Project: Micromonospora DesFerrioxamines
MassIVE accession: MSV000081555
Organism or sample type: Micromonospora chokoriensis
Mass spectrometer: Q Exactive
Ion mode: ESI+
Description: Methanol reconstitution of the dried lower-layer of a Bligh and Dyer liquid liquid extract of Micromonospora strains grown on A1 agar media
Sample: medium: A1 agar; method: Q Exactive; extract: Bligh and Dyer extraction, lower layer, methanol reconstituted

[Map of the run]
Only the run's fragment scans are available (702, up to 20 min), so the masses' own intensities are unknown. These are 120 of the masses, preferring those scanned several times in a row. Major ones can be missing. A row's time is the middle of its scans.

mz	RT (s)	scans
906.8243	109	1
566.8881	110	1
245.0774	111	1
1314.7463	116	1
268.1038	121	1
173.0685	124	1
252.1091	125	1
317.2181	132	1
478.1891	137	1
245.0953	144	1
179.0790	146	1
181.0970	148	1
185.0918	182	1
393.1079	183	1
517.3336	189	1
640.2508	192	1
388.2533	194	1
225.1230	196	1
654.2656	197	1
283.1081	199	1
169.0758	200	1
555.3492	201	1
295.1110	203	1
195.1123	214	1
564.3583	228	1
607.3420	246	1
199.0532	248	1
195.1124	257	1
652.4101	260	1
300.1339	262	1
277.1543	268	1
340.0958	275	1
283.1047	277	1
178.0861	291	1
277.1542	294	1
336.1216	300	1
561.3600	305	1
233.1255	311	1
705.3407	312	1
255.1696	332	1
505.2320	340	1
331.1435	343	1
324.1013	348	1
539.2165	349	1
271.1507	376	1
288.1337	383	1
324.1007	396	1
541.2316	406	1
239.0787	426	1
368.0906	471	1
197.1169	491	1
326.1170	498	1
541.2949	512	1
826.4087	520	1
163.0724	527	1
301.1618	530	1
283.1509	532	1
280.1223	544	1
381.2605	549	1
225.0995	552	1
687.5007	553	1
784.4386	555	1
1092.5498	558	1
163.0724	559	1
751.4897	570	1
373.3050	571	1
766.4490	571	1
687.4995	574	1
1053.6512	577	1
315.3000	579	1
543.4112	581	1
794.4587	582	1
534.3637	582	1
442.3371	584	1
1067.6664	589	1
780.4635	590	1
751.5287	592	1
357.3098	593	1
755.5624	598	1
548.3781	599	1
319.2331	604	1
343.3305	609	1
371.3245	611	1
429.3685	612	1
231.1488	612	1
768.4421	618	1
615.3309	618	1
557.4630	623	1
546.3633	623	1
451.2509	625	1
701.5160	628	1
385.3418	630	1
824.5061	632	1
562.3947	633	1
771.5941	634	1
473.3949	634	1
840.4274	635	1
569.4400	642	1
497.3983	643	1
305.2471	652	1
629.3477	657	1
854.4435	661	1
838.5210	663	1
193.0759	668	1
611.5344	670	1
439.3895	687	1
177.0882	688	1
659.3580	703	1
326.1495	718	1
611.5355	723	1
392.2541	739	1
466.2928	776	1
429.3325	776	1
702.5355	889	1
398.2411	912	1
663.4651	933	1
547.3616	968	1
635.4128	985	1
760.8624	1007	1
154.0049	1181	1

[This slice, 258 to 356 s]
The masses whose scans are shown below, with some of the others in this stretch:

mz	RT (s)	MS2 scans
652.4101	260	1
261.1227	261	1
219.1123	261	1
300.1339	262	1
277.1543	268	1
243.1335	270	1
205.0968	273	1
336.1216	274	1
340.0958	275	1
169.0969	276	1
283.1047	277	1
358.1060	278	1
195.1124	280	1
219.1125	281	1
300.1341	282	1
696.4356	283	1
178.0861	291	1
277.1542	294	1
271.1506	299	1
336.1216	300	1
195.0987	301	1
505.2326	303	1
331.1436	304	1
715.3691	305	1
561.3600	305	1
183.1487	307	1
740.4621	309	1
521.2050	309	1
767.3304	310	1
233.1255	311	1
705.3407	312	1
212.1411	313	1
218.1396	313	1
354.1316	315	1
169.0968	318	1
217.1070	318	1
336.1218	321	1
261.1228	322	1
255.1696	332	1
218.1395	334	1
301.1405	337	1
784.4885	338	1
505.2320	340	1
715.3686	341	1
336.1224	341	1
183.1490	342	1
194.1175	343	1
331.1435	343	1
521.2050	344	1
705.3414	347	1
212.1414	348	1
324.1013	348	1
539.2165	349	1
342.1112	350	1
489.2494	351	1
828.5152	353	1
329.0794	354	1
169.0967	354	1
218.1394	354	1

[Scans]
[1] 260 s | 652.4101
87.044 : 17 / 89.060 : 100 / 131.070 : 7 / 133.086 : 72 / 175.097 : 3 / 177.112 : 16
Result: Tentative: HO-PEG14-OH (C28H58O15, [M+NH4]+), OCCOCCOCCOCCOCCOCCOCCOCCOCCOCCOCCOCCOCCOCCO, or a close isomer.
Peak assignments:
  m/z 87.044 C4H7O2+
  m/z 89.060 C4H9O2+
  m/z 131.070 C6H11O3+
  m/z 133.086 C6H13O3+
  m/z 175.097 C8H15O4+
  m/z 177.112 C8H17O4+

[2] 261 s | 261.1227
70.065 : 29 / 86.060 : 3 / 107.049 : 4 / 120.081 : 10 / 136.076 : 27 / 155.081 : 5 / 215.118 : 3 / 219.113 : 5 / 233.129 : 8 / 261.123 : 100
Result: Likely formula C14H16N2O3 ([M+H]+, ion C14H17N2O3+). Confidence 0.96. Class: Carboxylic acids and derivatives.
Peak assignments:
  m/z 70.065 C4H8N+
  m/z 86.060 C4H8NO+
  m/z 107.049 C7H7O+
  m/z 120.081 C8H10N+
  m/z 136.076 C8H10NO+
  m/z 155.081 C7H11N2O2+
  m/z 215.118 C13H15N2O+
  m/z 219.113 C12H15N2O2+
  m/z 233.129 C13H17N2O2+
  m/z 261.123 precursor
Candidates for C14H16N2O3 [M+H]+, with the chance of each:
  cyclo(-L-Phe-D-6-Hyp), O=C1C(Cc2ccccc2)N=C(O)C2(O)CCCN12, p=0.18
  cyclo(Phe-4-Hyp), O=C1C(Cc2ccccc2)N=C(O)C2CC(O)CN12, p=0.13
  cyclo(tyrosyl-prolyl), O=C1NC(Cc2ccc(O)cc2)C(=O)N2CCCC12, p=0.13
  O=C1NC(Cc2ccccc2)C(=O)N2CCC(O)C12, p=0.05
  3S-hydroxylcyclo(S-Pro-S-Phe), O=C1NC(Cc2ccccc2)C(=O)N2C(O)CCC12, p=0.04
  other, p=0.47

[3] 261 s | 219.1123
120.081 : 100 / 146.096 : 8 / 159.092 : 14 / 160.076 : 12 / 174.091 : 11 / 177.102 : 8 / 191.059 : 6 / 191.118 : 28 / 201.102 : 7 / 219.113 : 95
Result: Composition C12H15N2O2+; not identified further. Confidence 1.00. Class: Carboxylic acids and derivatives.
Peak assignments:
  m/z 120.081 C8H10N+
  m/z 146.096 C10H12N+
  m/z 159.092 C10H11N2+
  m/z 160.076 C10H10NO+
  m/z 174.091 C11H12NO+
  m/z 177.102 C10H13N2O+
  m/z 191.118 C11H15N2O+
  m/z 201.102 C12H13N2O+
  m/z 219.113 precursor

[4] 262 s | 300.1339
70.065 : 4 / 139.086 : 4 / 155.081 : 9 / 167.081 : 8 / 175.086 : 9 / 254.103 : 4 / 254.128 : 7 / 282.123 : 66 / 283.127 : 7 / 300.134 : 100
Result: Likely formula C16H17N3O3 ([M+H]+, ion C16H18N3O3+). Confidence 0.96.
Peak assignments:
  m/z 70.065 C4H8N+
  m/z 139.086 C7H11N2O+
  m/z 155.081 C7H11N2O2+
  m/z 167.081 C8H11N2O2+
  m/z 175.086 C10H11N2O+
  m/z 254.128 C15H16N3O+
  m/z 282.123 C16H16N3O2+
  m/z 300.134 precursor
Candidates for C16H17N3O3 [M+H]+, with the chance of each:
  O=C1C2CC3(O)c4ccccc4NC3N2C(=O)C2CCCN12, p=0.45
  O=C1NC(CC23OC2Nc2ccccc23)C(=O)N2CCCC12 (in silico), p=0.03
  other, p=0.52

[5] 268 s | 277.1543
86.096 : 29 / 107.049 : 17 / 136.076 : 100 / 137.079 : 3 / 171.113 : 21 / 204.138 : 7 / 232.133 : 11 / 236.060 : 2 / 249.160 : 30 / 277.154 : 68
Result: Level 2: Cyclo(Tyr-Leu) | C15H20N2O3 | [M+H]+ | CC(C)CC1NC(=O)C(Cc2ccc(O)cc2)NC1=O Isomers are not excluded. Compound class: Carboxylic acids and derivatives.
Peak assignments:
  m/z 86.096 C5H12N+
  m/z 107.049 C7H7O+
  m/z 136.076 C8H10NO+
  m/z 171.113 C8H15N2O2+
  m/z 232.133 C14H18NO2+
  m/z 249.160 C14H21N2O2+
  m/z 277.154 precursor

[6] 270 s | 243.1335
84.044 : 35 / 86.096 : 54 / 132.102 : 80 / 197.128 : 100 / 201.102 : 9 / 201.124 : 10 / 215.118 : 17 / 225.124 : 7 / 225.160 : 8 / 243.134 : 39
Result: Likely formula C11H18N2O4 ([M+H]+, ion C11H19N2O4+). Confidence 0.80. Class: Carboxylic acids and derivatives.
Peak assignments:
  m/z 84.044 C4H6NO+
  m/z 86.096 C5H12N+
  m/z 132.102 C6H14NO2+
  m/z 197.128 C10H17N2O2+
  m/z 201.124 C9H17N2O3+
  m/z 225.124 C11H17N2O3+
  m/z 243.134 precursor
Candidates for C11H18N2O4 [M+H]+, with the chance of each:
  3-(5-butan-2-yl-3,6-dioxopiperazin-2-yl)propanoic acid, CCC(C)C1NC(=O)C(CCC(=O)O)NC1=O, p=0.07
  PyroglutamylIsoleucine, CCC(C)C(NC(=O)C1CCC(=O)N1)C(=O)O, p=0.06
  Pyroglutamylleucine, CC(C)CC(NC(=O)C1CCC(=O)N1)C(=O)O, p=0.05
  other, p=0.82

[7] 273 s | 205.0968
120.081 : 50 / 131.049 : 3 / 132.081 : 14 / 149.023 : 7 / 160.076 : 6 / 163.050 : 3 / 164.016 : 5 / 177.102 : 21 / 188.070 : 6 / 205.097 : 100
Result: [M+H]+ of C11H12N2O2; a weak lead is O=C1CNC(=O)C(Cc2ccccc2)N1 or something close to it. Confidence 0.54.
Peak assignments:
  m/z 120.081 C8H10N+
  m/z 131.049 C9H7O+
  m/z 132.081 C9H10N+
  m/z 160.076 C10H10NO+
  m/z 163.050 C8H7N2O2+
  m/z 177.102 C10H13N2O+
  m/z 188.070 C11H10NO2+
  m/z 205.097 precursor

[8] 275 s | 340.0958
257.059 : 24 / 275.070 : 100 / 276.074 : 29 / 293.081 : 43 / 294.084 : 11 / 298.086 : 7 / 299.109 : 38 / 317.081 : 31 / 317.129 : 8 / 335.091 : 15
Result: Ion formula probably C17H15ClN5O+. Another ion of the same compound would help confirm this. Much of the strong signal is not assigned to this ion.

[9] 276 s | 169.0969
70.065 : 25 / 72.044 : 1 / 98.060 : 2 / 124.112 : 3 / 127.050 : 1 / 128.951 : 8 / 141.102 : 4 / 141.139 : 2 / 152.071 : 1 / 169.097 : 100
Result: [M+H]+ of C8H12N2O2, probably Cyclo(-Ala-Pro), CC1N=C(O)C2CCCN2C1=O. Confidence 0.72. Class: Carboxylic acids and derivatives.
Peak assignments:
  m/z 70.065 C4H8N+ pyrrolinium (proline/pyrrolidine immonium)
  m/z 72.044 C3H6NO+
  m/z 98.060 C5H8NO+
  m/z 127.050 C5H7N2O2+
  m/z 141.102 C7H13N2O+
  m/z 169.097 precursor
Candidates for C8H12N2O2 [M+H]+, with the chance of each:
  Cyclo(-Ala-Pro), CC1N=C(O)C2CCCN2C1=O, p=0.72
  other, p=0.28

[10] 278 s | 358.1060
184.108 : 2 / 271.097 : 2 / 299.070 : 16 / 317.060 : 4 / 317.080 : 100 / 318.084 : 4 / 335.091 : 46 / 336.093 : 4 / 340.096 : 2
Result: Ion formula probably C17H17ClN5O2+. Confidence 0.70.
Peak assignments:
  m/z 299.070 C15H12ClN4O+
  m/z 317.080 C15H14ClN4O2+

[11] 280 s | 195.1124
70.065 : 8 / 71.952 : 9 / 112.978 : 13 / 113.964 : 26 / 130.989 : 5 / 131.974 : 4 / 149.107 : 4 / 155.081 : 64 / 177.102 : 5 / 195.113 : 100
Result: Likely formula C10H14N2O2 ([M+H]+, ion C10H15N2O2+). Confidence 0.85. Class: Carboxylic acids and derivatives.
Peak assignments:
  m/z 70.065 C4H8N+
  m/z 149.107 C9H13N2+
  m/z 155.081 C7H11N2O2+
  m/z 177.102 C10H13N2O+
  m/z 195.113 precursor
Candidates for C10H14N2O2 [M+H]+, with the chance of each:
  O=C1C2CCCN2C(=O)C2CCCN12, p=0.27
  C=CCC1NC(=O)C2CCCN2C1=O, p=0.15
  C=CCN1CC(=O)N2CCCC2C1=O, p=0.07
  CC(C)=C1NC(=O)C2CCCN2C1=O (in silico), p=0.03
  other, p=0.48

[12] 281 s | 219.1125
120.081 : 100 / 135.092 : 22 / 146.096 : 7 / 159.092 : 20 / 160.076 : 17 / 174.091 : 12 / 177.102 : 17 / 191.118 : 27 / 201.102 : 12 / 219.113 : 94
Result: Likely formula C12H14N2O2 ([M+H]+, ion C12H15N2O2+). Confidence 0.87. Class: Carboxylic acids and derivatives.
Peak assignments:
  m/z 120.081 C8H10N+
  m/z 135.092 C8H11N2+
  m/z 146.096 C10H12N+
  m/z 159.092 C10H11N2+
  m/z 160.076 C10H10NO+
  m/z 174.091 C11H12NO+
  m/z 177.102 C10H13N2O+
  m/z 191.118 C11H15N2O+
  m/z 201.102 C12H13N2O+
  m/z 219.113 precursor
Candidates for C12H14N2O2 [M+H]+, with the chance of each:
  Cyclo(L-Phe-Ala), CC1NC(=O)C(Cc2ccccc2)NC1=O, p=0.31
  other, p=0.69

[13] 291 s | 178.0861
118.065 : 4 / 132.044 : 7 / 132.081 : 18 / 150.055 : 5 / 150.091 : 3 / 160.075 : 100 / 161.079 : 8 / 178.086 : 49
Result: Likely formula C10H11NO2 ([M+H]+, ion C10H12NO2+). Confidence 0.89.
Peak assignments:
  m/z 132.044 C8H6NO+
  m/z 132.081 C9H10N+
  m/z 150.055 C8H8NO2+
  m/z 160.075 C10H10NO+
  m/z 178.086 precursor
Candidates for C10H11NO2 [M+H]+, with the chance of each:
  3-(2-hydroxyethyl)-1,3-dihydroindol-2-one, O=C1Nc2ccccc2C1CCO, p=0.09
  3-hydroxy-1,3,4,5-tetrahydro-1-benzazepin-2-one, O=C1Nc2ccccc2CCC1O, p=0.08
  3a-Hydroxyfuroindoline, OC12CCOC1Nc1ccccc12, p=0.04
  CC1c2ccccc2NC(=O)C1O (in silico), p=0.03
  other, p=0.76

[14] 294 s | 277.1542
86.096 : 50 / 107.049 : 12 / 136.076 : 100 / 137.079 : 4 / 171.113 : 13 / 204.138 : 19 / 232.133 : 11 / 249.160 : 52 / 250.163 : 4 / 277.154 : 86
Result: Cyclo(Tyr-Leu), C15H20N2O3, [M+H]+, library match (level 2). SMILES CC(C)CC1NC(=O)C(Cc2ccc(O)cc2)NC1=O Isomers are not excluded. Compound class: Carboxylic acids and derivatives.
Peak assignments:
  m/z 86.096 C5H12N+
  m/z 107.049 C7H7O+
  m/z 136.076 C8H10NO+
  m/z 171.113 C8H15N2O2+
  m/z 232.133 C14H18NO2+
  m/z 249.160 C14H21N2O2+
  m/z 277.154 precursor

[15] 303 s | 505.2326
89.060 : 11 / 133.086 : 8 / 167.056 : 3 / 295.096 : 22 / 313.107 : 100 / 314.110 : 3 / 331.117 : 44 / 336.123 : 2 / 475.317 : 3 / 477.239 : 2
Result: Low-mass fragments fit 133.086 C6H13O3+, 89.060 C4H9O2+.

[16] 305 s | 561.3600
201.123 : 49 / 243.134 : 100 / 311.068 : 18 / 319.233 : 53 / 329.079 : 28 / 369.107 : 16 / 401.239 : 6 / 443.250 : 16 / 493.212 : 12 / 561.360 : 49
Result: C25H48N6O8, [M+H]+: deferoxamine or an isomer (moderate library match). CC(=O)N(O)CCCCCNC(=O)CCC(=O)N(O)CCCCCNC(=O)CCC(=O)N(O)CCCCCN. Compound class: Carboxylic acids and derivatives.
Peak assignments:
  m/z 201.123 C9H17N2O3+
  m/z 243.134 C11H19N2O4+
  m/z 319.233 C14H31N4O4+
  m/z 401.239 C18H33N4O6+
  m/z 443.250 C20H35N4O7+
  m/z 561.360 precursor

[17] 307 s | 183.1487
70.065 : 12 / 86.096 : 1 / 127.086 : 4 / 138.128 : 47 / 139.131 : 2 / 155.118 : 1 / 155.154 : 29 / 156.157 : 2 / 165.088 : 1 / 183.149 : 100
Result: Likely formula C10H18N2O ([M+H]+, ion C10H19N2O+). Confidence 0.72. Class: Carboxylic acids and derivatives.
Peak assignments:
  m/z 70.065 C4H8N+
  m/z 127.086 C6H11N2O+
  m/z 138.128 C9H16N+
  m/z 155.154 C9H19N2+
  m/z 183.149 precursor

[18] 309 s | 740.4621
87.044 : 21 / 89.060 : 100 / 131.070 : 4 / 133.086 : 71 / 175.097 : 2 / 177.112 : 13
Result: [M+NH4]+ of C32H66O17, probably HO-PEG16-OH, OCCOCCOCCOCCOCCOCCOCCOCCOCCOCCOCCOCCOCCOCCOCCOCCO. Confidence 0.84. Class: Organooxygen compounds.
Peak assignments:
  m/z 87.044 C4H7O2+
  m/z 89.060 C4H9O2+
  m/z 133.086 C6H13O3+
  m/z 177.112 C8H17O4+
Candidates for C32H66O17 [M+NH4]+, with the chance of each:
  HO-PEG16-OH, OCCOCCOCCOCCOCCOCCOCCOCCOCCOCCOCCOCCOCCOCCOCCOCCO, p=0.84
  other, p=0.16

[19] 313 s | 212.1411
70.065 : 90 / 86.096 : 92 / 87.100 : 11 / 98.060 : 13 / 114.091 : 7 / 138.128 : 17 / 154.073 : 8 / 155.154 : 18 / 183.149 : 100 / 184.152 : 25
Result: Low-mass fragments fit 138.128 C9H16N+, 114.091 C6H12NO+, 98.060 C5H8NO+, 86.096 C5H12N+, 70.065 C4H8N+. Often a marker: 86.096 (leucine or isoleucine immonium), 70.065 (proline immonium); isomers are possible.

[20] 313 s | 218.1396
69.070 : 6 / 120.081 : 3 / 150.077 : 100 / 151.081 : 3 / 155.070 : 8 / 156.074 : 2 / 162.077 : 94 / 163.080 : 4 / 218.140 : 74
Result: Composition C11H16N5+; not identified further. Confidence 1.00.
Peak assignments:
  m/z 69.070 C5H9+
  m/z 150.077 C6H8N5+
  m/z 162.077 C7H8N5+
  m/z 218.140 precursor

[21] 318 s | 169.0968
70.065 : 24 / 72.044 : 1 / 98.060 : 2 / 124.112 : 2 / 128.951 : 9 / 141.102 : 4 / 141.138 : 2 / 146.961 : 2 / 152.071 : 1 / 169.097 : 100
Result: [M+H]+ of C8H12N2O2, probably Cyclo(-Ala-Pro), CC1N=C(O)C2CCCN2C1=O. Confidence 0.72. Class: Carboxylic acids and derivatives.
Peak assignments:
  m/z 70.065 C4H8N+ pyrrolinium (proline/pyrrolidine immonium)
  m/z 98.060 C5H8NO+
  m/z 141.102 C7H13N2O+
  m/z 152.071 C8H10NO2+
  m/z 169.097 precursor
Candidates for C8H12N2O2 [M+H]+, with the chance of each:
  Cyclo(-Ala-Pro), CC1N=C(O)C2CCCN2C1=O, p=0.72
  other, p=0.28

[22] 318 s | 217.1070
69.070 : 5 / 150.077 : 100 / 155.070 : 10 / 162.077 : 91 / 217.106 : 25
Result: Low-mass fragments fit 162.077 C7H8N5+, 155.070 C8H11O3+, 150.077 C6H8N5+, 69.070 C5H9+.

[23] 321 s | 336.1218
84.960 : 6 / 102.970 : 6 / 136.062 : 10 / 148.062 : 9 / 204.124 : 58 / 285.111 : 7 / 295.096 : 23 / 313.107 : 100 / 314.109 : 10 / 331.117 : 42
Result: Low-mass fragments fit 148.062 C6H6N5+, 136.062 C5H6N5+.

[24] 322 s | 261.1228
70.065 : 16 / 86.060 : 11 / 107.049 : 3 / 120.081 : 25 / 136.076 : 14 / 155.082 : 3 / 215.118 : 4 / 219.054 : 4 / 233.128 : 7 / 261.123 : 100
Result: Composition C14H17N2O3+; not identified further. Confidence 1.00. Class: Carboxylic acids and derivatives.
Peak assignments:
  m/z 70.065 C4H8N+
  m/z 86.060 C4H8NO+
  m/z 107.049 C7H7O+
  m/z 120.081 C8H10N+
  m/z 136.076 C8H10NO+
  m/z 155.082 C7H11N2O2+
  m/z 215.118 C13H15N2O+
  m/z 233.128 C13H17N2O2+
  m/z 261.123 precursor

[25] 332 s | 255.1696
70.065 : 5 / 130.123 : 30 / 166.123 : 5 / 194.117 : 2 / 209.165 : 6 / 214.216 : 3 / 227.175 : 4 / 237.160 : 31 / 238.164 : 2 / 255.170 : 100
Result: Likely formula C13H22N2O3 ([M+H]+, ion C13H23N2O3+). Confidence 0.77. Class: Carboxylic acids and derivatives.
Peak assignments:
  m/z 70.065 C4H8N+
  m/z 130.123 C7H16NO+
  m/z 166.123 C10H16NO+
  m/z 194.117 C11H16NO2+
  m/z 209.165 C12H21N2O+
  m/z 227.175 C12H23N2O2+
  m/z 237.160 C13H21N2O2+
  m/z 255.170 precursor

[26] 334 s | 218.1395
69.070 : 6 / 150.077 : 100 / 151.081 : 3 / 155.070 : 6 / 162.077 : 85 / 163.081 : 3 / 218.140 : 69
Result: Likely formula C11H15N5 ([M+H]+, ion C11H16N5+). Confidence 0.99.
Peak assignments:
  m/z 69.070 C5H9+
  m/z 150.077 C6H8N5+
  m/z 162.077 C7H8N5+
  m/z 218.140 precursor
Candidates for C11H15N5 [M+H]+, with the chance of each:
  9-methyl-N-(3-methylbut-2-enyl)purin-6-amine, CC(C)=CCNc1ncnc2c1ncn2C, p=0.38
  CC(C)=CCNc1ncnc2c1cnn2C, p=0.17
  N-methyl-N-(3-methylbut-2-enyl)-7H-purin-6-amine, CC(C)=CCN(C)c1ncnc2nc[nH]c12, p=0.04
  7-methyl-N-(3-methylbut-2-enyl)purin-6-amine, CC(C)=CCNc1ncnc2ncn(C)c12, p=0.03
  other, p=0.38

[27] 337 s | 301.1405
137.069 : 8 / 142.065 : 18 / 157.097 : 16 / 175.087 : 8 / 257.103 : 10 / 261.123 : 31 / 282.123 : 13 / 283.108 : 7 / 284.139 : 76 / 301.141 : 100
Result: Low-mass fragments fit 157.097 C7H13N2O2+, 142.065 C10H8N+.

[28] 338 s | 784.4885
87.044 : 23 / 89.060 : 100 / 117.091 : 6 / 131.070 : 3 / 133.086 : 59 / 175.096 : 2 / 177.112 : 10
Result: [M+NH4]+ of C34H70O18, probably HO-PEG17-OH, OCCOCCOCCOCCOCCOCCOCCOCCOCCOCCOCCOCCOCCOCCOCCOCCOCCO. Confidence 0.87.
Peak assignments:
  m/z 87.044 C4H7O2+
  m/z 89.060 C4H9O2+
  m/z 117.091 C6H13O2+
  m/z 133.086 C6H13O3+
  m/z 177.112 C8H17O4+
Candidates for C34H70O18 [M+NH4]+, with the chance of each:
  HO-PEG17-OH, OCCOCCOCCOCCOCCOCCOCCOCCOCCOCCOCCOCCOCCOCCOCCOCCOCCO, p=0.87
  other, p=0.13

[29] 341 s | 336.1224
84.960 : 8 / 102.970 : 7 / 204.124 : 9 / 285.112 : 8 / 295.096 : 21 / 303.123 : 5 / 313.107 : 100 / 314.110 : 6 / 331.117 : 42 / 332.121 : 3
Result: Likely calcium adduct ion: CaC14H22N3O4+. Confidence 0.66.

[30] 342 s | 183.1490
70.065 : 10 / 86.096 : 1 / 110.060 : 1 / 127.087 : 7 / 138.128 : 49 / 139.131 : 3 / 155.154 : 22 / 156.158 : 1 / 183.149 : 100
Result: Ion formula probably C10H19N2O+. Confidence 0.81. Class: Carboxylic acids and derivatives.
Peak assignments:
  m/z 70.065 C4H8N+
  m/z 127.087 C6H11N2O+
  m/z 138.128 C9H16N+
  m/z 155.154 C9H19N2+
  m/z 183.149 precursor

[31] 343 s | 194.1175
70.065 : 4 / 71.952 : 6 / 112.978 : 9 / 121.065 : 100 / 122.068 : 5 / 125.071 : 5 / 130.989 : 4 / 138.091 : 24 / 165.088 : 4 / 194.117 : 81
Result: Likely formula C11H15NO2 ([M+H]+, ion C11H16NO2+). Confidence 0.94. Class: Phenols.
Peak assignments:
  m/z 121.065 C8H9O+
  m/z 138.091 C8H12NO+
  m/z 194.117 precursor
Candidates for C11H15NO2 [M+H]+, with the chance of each:
  N-[2-(4-hydroxyphenyl)ethyl]propanamide, CCC(=O)NCCc1ccc(O)cc1, p=0.47
  other, p=0.53

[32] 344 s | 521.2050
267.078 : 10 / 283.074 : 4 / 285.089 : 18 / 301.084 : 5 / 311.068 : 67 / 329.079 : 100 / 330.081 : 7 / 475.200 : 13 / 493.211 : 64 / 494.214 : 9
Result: Precursor loses CO to 493.211, CH2O2 to 475.200.

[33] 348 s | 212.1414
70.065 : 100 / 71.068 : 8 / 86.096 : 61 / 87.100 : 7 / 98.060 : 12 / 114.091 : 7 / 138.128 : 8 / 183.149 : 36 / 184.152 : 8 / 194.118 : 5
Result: Low-mass fragments fit 138.128 C9H16N+, 86.096 C5H12N+, 70.065 C4H8N+. Often a marker: 86.096 (leucine or isoleucine immonium), 70.065 (proline immonium); isomers are possible.

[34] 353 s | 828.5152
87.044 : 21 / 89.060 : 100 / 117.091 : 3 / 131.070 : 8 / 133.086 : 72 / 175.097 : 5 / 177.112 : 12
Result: [M+NH4]+ of C36H74O19; best candidate, uncertain: OCCOCCOCCOCCOCCOCCOCCOCCOCCOCCOCCOCCOCCOCCOCCOCCOCCOCCO. Confidence 0.70. Class: Organooxygen compounds.
Peak assignments:
  m/z 87.044 C4H7O2+
  m/z 89.060 C4H9O2+
  m/z 131.070 C6H11O3+
  m/z 133.086 C6H13O3+
  m/z 175.097 C8H15O4+
  m/z 177.112 C8H17O4+
Candidates for C36H74O19 [M+NH4]+, with the chance of each:
  OCCOCCOCCOCCOCCOCCOCCOCCOCCOCCOCCOCCOCCOCCOCCOCCOCCOCCO, p=0.70
  other, p=0.30

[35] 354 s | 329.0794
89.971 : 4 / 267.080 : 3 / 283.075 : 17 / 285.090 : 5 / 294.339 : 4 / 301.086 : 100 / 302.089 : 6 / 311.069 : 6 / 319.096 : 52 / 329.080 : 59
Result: Ion formula probably C21H13O4+. Confidence 0.63.
Peak assignments:
  m/z 283.075 C20H11O2+
  m/z 301.086 C20H13O3+
  m/z 329.080 precursor

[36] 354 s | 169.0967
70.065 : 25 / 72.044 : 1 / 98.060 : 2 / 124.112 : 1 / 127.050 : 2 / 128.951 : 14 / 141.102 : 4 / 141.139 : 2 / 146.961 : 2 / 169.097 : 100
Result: [M+H]+ of C8H12N2O2, probably Cyclo(-Ala-Pro), CC1N=C(O)C2CCCN2C1=O. Confidence 0.71. Class: Carboxylic acids and derivatives.
Peak assignments:
  m/z 70.065 C4H8N+ pyrrolinium (proline/pyrrolidine immonium)
  m/z 98.060 C5H8NO+
  m/z 127.050 C5H7N2O2+
  m/z 141.102 C7H13N2O+
  m/z 169.097 precursor
Candidates for C8H12N2O2 [M+H]+, with the chance of each:
  Cyclo(-Ala-Pro), CC1N=C(O)C2CCCN2C1=O, p=0.71
  other, p=0.29

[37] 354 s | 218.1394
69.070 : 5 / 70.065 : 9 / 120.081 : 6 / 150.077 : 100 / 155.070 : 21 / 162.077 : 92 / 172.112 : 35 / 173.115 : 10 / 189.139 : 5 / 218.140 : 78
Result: Likely formula C11H15N5 ([M+H]+, ion C11H16N5+). A better scan would help confirm this. Confidence 0.84.
Peak assignments:
  m/z 69.070 C5H9+
  m/z 70.065 C4H8N+
  m/z 120.081 C8H10N+
  m/z 150.077 C6H8N5+
  m/z 162.077 C7H8N5+
  m/z 218.140 precursor
Candidates for C11H15N5 [M+H]+, with the chance of each:
  9-methyl-N-(3-methylbut-2-enyl)purin-6-amine, CC(C)=CCNc1ncnc2c1ncn2C, p=0.36
  CC(C)=CCNc1ncnc2c1cnn2C, p=0.09
  7-methyl-N-(3-methylbut-2-enyl)purin-6-amine, CC(C)=CCNc1ncnc2ncn(C)c12, p=0.04
  N-methyl-N-(3-methylbut-2-enyl)-7H-purin-6-amine, CC(C)=CCN(C)c1ncnc2nc[nH]c12, p=0.03
  other, p=0.48

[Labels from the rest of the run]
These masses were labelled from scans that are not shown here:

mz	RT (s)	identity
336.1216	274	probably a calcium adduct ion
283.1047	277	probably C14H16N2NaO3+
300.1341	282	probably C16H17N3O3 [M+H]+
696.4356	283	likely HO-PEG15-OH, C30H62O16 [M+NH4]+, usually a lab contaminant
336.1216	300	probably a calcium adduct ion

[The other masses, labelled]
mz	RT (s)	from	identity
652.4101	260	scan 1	tentatively HO-PEG14-OH or an isomer, C28H58O15 [M+NH4]+, usually a lab contaminant
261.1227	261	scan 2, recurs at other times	probably C14H16N2O3 [M+H]+ (perhaps background, or a peak's tail)
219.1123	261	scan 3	C12H15N2O2+
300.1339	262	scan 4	probably C16H17N3O3 [M+H]+
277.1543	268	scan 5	putatively Cyclo(Tyr-Leu) or an isomer, C15H20N2O3 [M+H]+
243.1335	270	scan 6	probably C11H18N2O4 [M+H]+
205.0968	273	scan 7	tentatively O=C1CNC(=O)C(Cc2ccccc2)N1 or an isomer, C11H12N2O2 [M+H]+
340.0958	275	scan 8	tentatively C17H15ClN5O+ (the spectrum may be mixed)
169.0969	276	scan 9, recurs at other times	likely Cyclo(-Ala-Pro), C8H12N2O2 [M+H]+ (perhaps background, or a peak's tail)
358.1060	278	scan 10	tentatively C17H17ClN5O2+
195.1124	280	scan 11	probably C10H14N2O2 [M+H]+
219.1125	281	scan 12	probably C12H14N2O2 [M+H]+
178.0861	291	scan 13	probably C10H11NO2 [M+H]+
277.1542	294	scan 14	putatively Cyclo(Tyr-Leu) or an isomer, C15H20N2O3 [M+H]+
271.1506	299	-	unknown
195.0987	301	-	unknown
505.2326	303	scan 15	unknown
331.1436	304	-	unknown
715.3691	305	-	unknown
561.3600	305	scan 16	tentatively deferoxamine or an isomer, C25H48N6O8 [M+H]+
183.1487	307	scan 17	probably C10H18N2O [M+H]+
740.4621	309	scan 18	likely HO-PEG16-OH, C32H66O17 [M+NH4]+, usually a lab contaminant
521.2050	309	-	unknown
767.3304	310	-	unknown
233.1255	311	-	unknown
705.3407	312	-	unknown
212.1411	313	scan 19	unknown
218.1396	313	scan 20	C11H16N5+
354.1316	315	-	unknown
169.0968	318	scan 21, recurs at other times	likely Cyclo(-Ala-Pro), C8H12N2O2 [M+H]+ (perhaps background, or a peak's tail)
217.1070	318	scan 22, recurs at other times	unknown (perhaps background, or a peak's tail)
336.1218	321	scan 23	unknown
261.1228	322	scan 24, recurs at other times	C14H17N2O3+ (perhaps background, or a peak's tail)
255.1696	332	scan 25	probably C13H22N2O3 [M+H]+
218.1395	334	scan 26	probably C11H15N5 [M+H]+
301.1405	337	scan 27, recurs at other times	unknown (perhaps background, or a peak's tail)
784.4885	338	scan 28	likely HO-PEG17-OH, C34H70O18 [M+NH4]+, usually a lab contaminant
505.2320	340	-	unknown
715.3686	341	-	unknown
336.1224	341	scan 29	probably a calcium adduct ion
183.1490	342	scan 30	tentatively C10H19N2O+
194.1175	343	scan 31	probably C11H15NO2 [M+H]+
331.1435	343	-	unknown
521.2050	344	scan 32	unknown
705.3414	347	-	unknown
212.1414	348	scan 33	unknown
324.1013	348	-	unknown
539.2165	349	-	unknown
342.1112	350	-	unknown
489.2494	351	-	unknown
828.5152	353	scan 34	tentatively OCCOCCOCCOCCOCCOCCOCCOCCOCCOCCOCCOCCOCCOCCOCCOCCOCCOCCO, C36H74O19 [M+NH4]+, usually a lab contaminant
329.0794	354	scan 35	tentatively C21H13O4+
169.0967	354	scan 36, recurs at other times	likely Cyclo(-Ala-Pro), C8H12N2O2 [M+H]+ (perhaps background, or a peak's tail)
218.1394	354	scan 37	probably C11H15N5 [M+H]+